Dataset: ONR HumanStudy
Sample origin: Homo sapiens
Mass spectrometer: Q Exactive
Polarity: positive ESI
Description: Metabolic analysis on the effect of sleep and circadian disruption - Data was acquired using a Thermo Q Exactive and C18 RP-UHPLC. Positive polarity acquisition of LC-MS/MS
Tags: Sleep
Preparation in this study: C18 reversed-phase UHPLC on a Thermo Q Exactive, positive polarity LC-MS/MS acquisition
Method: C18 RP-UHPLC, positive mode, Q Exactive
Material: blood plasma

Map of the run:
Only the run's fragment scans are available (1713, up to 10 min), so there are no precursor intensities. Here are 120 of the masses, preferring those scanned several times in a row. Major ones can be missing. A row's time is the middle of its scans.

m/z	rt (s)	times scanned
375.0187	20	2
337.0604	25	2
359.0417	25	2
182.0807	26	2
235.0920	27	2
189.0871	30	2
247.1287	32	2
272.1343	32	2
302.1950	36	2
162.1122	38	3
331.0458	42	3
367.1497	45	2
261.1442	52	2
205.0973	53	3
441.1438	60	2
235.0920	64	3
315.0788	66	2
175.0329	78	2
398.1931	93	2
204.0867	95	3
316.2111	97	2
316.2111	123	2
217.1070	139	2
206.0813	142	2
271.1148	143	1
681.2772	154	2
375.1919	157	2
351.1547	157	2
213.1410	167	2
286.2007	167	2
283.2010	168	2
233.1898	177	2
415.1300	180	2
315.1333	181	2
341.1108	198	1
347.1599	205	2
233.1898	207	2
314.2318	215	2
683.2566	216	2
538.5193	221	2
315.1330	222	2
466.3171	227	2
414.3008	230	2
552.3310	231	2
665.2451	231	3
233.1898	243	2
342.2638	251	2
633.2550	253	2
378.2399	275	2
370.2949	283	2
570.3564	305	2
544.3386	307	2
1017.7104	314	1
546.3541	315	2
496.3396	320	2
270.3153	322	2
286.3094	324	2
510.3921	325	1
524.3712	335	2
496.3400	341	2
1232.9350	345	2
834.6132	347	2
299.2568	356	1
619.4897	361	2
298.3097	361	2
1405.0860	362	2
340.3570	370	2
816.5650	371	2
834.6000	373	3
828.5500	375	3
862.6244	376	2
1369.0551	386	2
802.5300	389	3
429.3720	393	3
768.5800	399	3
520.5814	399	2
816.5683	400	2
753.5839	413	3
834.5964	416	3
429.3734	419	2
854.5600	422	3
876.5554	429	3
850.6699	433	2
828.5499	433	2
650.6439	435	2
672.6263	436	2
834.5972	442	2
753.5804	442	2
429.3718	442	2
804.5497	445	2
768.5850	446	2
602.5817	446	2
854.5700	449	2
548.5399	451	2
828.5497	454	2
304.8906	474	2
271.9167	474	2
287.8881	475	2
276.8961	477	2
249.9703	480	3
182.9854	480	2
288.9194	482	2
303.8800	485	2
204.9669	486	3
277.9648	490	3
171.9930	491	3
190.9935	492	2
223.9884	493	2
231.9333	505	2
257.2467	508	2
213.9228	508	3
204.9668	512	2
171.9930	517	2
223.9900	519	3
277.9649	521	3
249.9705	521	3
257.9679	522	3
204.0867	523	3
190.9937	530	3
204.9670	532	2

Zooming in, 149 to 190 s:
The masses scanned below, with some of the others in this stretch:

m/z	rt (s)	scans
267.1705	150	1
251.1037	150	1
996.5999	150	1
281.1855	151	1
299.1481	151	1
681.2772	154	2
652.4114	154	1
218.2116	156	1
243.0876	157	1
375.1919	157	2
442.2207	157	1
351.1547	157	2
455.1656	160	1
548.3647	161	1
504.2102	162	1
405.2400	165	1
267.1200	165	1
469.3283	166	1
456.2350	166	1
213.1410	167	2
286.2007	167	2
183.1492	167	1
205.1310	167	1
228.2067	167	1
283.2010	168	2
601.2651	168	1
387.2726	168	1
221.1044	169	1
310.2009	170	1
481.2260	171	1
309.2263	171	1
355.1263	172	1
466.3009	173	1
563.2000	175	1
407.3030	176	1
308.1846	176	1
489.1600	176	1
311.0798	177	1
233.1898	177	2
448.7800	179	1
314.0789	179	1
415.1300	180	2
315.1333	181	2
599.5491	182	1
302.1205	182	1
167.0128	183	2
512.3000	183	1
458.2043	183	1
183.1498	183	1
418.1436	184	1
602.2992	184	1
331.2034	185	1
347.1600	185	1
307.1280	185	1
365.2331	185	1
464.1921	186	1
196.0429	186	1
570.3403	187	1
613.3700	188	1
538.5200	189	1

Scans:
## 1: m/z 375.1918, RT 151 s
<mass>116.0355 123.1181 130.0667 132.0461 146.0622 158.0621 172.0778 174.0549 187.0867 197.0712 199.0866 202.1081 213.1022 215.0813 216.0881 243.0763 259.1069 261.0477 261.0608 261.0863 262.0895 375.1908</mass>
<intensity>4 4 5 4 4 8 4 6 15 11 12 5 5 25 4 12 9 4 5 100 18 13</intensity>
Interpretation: Tentative composition C20H27N2O5+. A better scan would help confirm this.
Peak assignments:
  375.1908: C20H27N2O5+ precursor
  261.0863: C13H13N2O4+
  259.1069: C14H15N2O3+
  243.0763: C13H11N2O3+
  215.0813: C12H11N2O2+
  213.1022: C13H13N2O+
  202.1081: C9H16NO4+
  199.0866: C12H11N2O+
  197.0712: C12H9N2O+
  187.0867: C11H11N2O+
  174.0549: C10H8NO2+
Structure candidates for C20H26N2O5 [M+H]+, most likely first:
  CC(C)CC1(C(=O)O)NC(c2ccccc2O)C2C(=O)N(C(C)C)C(=O)C21 0.10
  not listed 0.90

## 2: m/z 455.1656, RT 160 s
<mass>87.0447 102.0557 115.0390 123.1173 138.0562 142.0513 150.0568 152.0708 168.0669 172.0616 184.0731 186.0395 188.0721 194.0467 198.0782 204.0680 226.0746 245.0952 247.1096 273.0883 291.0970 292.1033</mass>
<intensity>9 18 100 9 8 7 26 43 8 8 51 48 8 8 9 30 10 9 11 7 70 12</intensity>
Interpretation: Small ions: 152.0708 C8H10NO2+, 123.1173 C9H15+, 115.0390 C5H7O3+, 102.0557 C4H8NO2+, 87.0447 C4H7O2+. No confident formula. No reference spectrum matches.

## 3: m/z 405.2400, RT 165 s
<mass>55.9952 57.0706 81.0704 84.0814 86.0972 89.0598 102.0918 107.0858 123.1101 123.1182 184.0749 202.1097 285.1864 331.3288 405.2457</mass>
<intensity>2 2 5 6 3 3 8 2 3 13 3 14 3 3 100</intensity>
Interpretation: Small ions: 107.0858 C8H11+, 102.0918 C5H12NO+, 89.0598 C4H9O2+, 86.0972 C5H12N+, 84.0814 C5H10N+, 81.0704 C6H9+, 57.0706 C4H9+. No confident formula. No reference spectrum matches.

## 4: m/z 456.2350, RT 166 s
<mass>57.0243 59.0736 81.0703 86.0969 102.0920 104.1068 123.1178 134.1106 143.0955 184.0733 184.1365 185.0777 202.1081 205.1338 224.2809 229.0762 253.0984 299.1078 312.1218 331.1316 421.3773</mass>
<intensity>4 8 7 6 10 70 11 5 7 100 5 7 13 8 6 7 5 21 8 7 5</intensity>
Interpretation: Small ions: 104.1068 C5H14NO+, 102.0920 C5H12NO+, 86.0969 C5H12N+, 81.0703 C6H9+. No confident formula. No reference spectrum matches.

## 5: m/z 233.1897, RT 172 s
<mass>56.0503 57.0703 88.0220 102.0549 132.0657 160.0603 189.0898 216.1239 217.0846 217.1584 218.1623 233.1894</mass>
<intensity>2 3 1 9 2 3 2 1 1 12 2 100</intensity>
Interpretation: Tentative composition C16H25O+. The call may need more than this one scan.

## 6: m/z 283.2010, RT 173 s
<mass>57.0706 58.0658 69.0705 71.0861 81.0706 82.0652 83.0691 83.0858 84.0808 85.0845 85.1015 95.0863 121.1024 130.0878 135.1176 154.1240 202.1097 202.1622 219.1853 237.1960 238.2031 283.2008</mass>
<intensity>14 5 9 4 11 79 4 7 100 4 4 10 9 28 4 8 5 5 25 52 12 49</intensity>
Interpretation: Composition C15H27N2O3+; not identified further. Class: Carboxylic acids and derivatives.
Peak assignments:
  283.2008: C15H27N2O3+ precursor
  237.1960: C14H25N2O+ (loss of CH2O2)
  219.1853: C14H23N2+ (loss of CH2O2 + H2O)
  135.1176: C10H15+
  95.0863: C7H11+
  85.1015: C6H13+
  84.0808: C5H10N+
  83.0858: C6H11+
  82.0652: C5H8N+
  81.0706: C6H9+
  71.0861: C5H11+
  69.0705: C5H9+
  58.0658: C3H8N+
  57.0706: C4H9+

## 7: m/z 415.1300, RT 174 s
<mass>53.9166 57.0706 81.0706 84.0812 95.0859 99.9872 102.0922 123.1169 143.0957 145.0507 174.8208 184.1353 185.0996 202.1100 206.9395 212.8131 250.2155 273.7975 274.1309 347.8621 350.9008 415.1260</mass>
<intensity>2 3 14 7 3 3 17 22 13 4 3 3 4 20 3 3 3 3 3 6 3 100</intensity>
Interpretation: Small ions: 123.1169 C9H15+, 102.0922 C5H12NO+, 95.0859 C7H11+, 84.0812 C5H10N+, 81.0706 C6H9+, 57.0706 C4H9+. No confident formula. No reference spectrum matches.

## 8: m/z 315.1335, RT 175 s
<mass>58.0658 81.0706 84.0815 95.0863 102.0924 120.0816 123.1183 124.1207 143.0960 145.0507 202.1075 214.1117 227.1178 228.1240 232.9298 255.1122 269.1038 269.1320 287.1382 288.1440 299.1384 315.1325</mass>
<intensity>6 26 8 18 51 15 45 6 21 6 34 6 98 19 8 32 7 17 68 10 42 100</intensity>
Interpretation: Likely formula C17H18N2O4 ([M+H]+, ion C17H19N2O4+).
Peak assignments:
  315.1325: C17H19N2O4+ precursor
  287.1382: C16H19N2O3+ (loss of CO)
  255.1122: C15H15N2O2+ (loss of C2H4O2)
  227.1178: C14H15N2O+ (loss of C3H4O3)
  120.0816: C8H10N+
  95.0863: C7H11+
  84.0815: C5H10N+
  81.0706: C6H9+
  58.0658: C3H8N+

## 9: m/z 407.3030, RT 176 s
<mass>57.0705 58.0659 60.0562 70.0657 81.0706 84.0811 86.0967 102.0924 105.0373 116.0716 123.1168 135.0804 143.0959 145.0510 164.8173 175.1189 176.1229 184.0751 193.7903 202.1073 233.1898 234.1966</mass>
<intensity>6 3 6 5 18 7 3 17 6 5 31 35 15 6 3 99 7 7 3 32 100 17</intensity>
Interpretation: Small ions: 123.1168 C9H15+, 84.0811 C5H10N+, 81.0706 C6H9+, 57.0705 C4H9+. No confident formula. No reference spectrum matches.

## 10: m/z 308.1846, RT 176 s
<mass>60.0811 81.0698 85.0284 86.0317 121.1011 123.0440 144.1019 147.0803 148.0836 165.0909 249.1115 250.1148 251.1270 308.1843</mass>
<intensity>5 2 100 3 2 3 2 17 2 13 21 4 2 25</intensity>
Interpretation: Composition C17H26NO4+; not identified further.
Peak assignments:
  308.1843: C17H26NO4+ precursor
  249.1115: C14H17O4+ (loss of C3H9N)
  165.0909: C10H13O2+
  147.0803: C10H11O+
  85.0284: C4H5O2+
  60.0811: C3H10N+

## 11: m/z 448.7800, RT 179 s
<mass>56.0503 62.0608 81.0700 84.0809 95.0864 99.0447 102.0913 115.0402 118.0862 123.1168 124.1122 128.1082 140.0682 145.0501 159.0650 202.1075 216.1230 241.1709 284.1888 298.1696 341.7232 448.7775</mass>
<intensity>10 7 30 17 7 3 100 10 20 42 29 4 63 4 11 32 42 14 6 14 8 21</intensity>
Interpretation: Small ions: 124.1122 C8H14N+, 123.1168 C9H15+, 118.0862 C5H12NO2+, 95.0864 C7H11+, 84.0809 C5H10N+, 81.0700 C6H9+, 62.0608 C2H8NO+, 56.0503 C3H6N+. No confident formula. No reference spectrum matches.

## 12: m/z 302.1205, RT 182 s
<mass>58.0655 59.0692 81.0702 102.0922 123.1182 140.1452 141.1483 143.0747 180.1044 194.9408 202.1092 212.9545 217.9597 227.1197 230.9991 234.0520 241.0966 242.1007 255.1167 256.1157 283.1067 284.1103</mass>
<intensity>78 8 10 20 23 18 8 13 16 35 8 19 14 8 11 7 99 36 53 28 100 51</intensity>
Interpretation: Precursor loses H2O to 284.1103, CH2O2 to 256.1157. Small ions: 102.0922 C5H12NO+, 81.0702 C6H9+, 58.0655 C3H8N+. No confident formula. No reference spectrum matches.

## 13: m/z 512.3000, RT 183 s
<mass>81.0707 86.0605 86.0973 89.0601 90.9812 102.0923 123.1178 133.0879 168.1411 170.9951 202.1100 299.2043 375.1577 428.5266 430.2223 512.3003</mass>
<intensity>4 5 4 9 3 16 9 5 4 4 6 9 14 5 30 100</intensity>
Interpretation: Small ions: 89.0601 C4H9O2+, 86.0973 C5H12N+, 86.0605 C4H8NO+, 81.0707 C6H9+. No confident formula. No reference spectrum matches.

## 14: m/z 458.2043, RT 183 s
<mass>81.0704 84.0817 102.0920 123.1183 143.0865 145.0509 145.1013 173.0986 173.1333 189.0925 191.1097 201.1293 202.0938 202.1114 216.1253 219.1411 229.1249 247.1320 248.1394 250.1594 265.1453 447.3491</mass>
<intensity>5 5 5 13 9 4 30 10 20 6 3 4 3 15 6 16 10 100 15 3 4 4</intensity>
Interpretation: Small ions: 173.1333 C13H17+, 145.1013 C11H13+, 102.0920 C5H12NO+, 81.0704 C6H9+. No confident formula. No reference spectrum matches.

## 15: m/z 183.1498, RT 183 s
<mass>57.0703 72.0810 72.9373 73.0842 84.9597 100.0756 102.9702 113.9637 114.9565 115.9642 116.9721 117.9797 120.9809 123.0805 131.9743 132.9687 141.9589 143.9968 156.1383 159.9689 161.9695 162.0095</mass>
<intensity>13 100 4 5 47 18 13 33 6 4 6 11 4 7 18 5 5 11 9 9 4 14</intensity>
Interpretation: Likely formula C10H18N2O ([M+H]+, ion C10H19N2O+). Much of the strong signal is not assigned to this ion.

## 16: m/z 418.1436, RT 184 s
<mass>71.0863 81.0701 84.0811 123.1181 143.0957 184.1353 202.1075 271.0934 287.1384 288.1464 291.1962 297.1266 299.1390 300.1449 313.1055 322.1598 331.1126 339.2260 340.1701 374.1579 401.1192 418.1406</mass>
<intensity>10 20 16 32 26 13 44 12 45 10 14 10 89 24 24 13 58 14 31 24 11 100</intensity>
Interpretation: Small ions: 84.0811 C5H10N+, 81.0701 C6H9+, 71.0863 C5H11+. Ranked ion formulas (unconfirmed): C17H28N3O5S2+, score 0.11. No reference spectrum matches.

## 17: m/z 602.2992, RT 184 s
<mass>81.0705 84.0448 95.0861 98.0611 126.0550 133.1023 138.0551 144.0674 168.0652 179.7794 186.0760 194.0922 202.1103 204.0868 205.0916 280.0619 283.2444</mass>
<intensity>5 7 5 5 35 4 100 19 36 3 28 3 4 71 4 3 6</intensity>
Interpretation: Tentative composition C29H48NO10S+.
Peak assignments:
  283.2444: C18H35S+
  204.0868: C8H14NO5+
  186.0760: C8H12NO4+
  168.0652: C8H10NO3+
  138.0551: C7H8NO2+
  126.0550: C6H8NO2+
  95.0861: C7H11+
  84.0448: C4H6NO+
  81.0705: C6H9+

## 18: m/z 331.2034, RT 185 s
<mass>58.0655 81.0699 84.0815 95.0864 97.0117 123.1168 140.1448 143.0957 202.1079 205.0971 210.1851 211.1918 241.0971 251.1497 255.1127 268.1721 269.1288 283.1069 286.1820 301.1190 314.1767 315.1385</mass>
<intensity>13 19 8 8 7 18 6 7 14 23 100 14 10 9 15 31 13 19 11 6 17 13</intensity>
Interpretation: Precursor loses NH3 to 314.1767, CH3NO to 286.1820. Small ions: 123.1168 C9H15+, 95.0864 C7H11+, 84.0815 C5H10N+, 81.0699 C6H9+, 58.0655 C3H8N+. Ranked ion formulas (unconfirmed): C16H31N2O3S+, score 0.29. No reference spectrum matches.

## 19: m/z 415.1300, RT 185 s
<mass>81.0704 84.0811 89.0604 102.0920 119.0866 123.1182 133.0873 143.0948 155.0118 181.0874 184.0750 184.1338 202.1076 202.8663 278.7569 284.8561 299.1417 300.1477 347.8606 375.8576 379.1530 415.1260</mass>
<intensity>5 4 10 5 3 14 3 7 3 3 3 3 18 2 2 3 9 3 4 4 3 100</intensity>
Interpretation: Precursor loses HCl to 379.1530. Small ions: 102.0920 C5H12NO+, 89.0604 C4H9O2+, 84.0811 C5H10N+, 81.0704 C6H9+. No confident formula. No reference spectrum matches.

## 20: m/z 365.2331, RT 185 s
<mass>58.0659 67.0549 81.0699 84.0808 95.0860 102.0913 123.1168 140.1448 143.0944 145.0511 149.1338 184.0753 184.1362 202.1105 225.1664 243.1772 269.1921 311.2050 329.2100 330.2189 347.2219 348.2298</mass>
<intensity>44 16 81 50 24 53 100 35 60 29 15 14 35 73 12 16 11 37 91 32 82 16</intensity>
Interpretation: Precursor loses H2O to 347.2219. Small ions: 123.1168 C9H15+, 95.0860 C7H11+, 84.0808 C5H10N+, 81.0699 C6H9+, 67.0549 C5H7+, 58.0659 C3H8N+. No confident formula. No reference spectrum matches.

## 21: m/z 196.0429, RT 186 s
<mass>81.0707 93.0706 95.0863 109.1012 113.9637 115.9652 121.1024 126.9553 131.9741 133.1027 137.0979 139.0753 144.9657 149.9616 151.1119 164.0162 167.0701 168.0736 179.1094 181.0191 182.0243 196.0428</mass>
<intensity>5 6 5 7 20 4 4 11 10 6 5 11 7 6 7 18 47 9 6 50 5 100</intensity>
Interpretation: Tentative composition C9H10NO2S+. The call may need more than this one scan.

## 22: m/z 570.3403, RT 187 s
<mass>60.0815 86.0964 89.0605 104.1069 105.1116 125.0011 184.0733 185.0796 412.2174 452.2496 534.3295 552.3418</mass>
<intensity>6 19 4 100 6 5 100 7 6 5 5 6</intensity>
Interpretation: A weak lead: LPC 18:1;O3, C26H52NO10P, [M+H]+. A better scan would help confirm this.
Peak assignments:
  184.0733: C5H15NO4P+
  104.1069: C5H14NO+
  89.0605: C4H9O2+
  86.0964: C5H12N+
  60.0815: C3H10N+

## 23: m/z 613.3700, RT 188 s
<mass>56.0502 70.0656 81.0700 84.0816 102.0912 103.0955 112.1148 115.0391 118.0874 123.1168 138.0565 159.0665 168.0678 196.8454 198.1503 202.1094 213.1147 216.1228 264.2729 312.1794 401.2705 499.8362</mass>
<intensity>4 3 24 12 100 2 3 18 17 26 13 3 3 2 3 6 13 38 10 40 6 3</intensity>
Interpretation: Small ions: 123.1168 C9H15+, 115.0391 C5H7O3+, 84.0816 C5H10N+, 81.0700 C6H9+. No confident formula. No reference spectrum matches.

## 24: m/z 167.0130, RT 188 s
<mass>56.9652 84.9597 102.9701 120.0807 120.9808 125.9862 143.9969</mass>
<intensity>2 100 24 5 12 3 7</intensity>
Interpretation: Likely inorganic or metal-containing ion.

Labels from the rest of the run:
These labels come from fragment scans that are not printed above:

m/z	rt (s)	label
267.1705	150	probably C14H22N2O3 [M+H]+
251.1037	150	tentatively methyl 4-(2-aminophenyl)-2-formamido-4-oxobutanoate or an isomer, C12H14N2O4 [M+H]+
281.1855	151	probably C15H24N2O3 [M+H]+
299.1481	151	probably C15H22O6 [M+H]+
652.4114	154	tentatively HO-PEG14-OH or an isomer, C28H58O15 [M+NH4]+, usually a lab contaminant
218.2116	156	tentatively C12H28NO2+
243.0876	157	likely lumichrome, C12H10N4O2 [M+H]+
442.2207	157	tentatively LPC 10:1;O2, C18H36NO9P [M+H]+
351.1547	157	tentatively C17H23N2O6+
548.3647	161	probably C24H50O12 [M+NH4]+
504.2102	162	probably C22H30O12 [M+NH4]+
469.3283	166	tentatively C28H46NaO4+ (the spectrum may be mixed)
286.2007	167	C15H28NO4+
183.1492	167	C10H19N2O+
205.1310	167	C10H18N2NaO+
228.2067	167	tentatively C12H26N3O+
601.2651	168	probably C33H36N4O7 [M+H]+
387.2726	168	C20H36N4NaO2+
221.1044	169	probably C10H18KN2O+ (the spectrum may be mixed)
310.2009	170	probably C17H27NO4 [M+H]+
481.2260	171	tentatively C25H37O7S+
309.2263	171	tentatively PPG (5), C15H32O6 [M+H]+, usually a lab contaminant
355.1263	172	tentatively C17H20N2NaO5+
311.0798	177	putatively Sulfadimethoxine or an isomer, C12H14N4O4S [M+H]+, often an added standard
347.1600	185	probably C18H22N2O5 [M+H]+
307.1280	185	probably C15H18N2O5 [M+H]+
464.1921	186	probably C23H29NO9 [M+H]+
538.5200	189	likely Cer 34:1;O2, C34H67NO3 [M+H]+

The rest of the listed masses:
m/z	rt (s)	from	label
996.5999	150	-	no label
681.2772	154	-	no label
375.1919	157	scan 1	tentatively C20H27N2O5+
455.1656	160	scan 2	no label
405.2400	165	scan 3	no label
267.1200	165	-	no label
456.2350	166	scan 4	no label
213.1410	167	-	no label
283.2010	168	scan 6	C15H27N2O3+
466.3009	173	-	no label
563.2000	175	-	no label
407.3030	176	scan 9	no label
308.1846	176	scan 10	C17H26NO4+
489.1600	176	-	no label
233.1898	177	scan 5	tentatively C16H25O+
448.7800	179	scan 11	no label
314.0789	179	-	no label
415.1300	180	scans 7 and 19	no label
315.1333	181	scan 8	probably C17H18N2O4 [M+H]+
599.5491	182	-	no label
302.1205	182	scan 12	no label
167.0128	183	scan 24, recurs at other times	probably an inorganic or metal-containing ion (perhaps background, or a peak's tail)
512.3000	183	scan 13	no label
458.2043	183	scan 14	no label
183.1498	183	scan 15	probably C10H18N2O [M+H]+ (the spectrum may be mixed)
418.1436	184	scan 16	no label
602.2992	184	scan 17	tentatively C29H48NO10S+
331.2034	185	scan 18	no label
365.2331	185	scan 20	no label
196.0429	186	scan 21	tentatively C9H10NO2S+
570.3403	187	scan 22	tentatively LPC 18:1;O3, C26H52NO10P [M+H]+
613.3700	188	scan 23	no label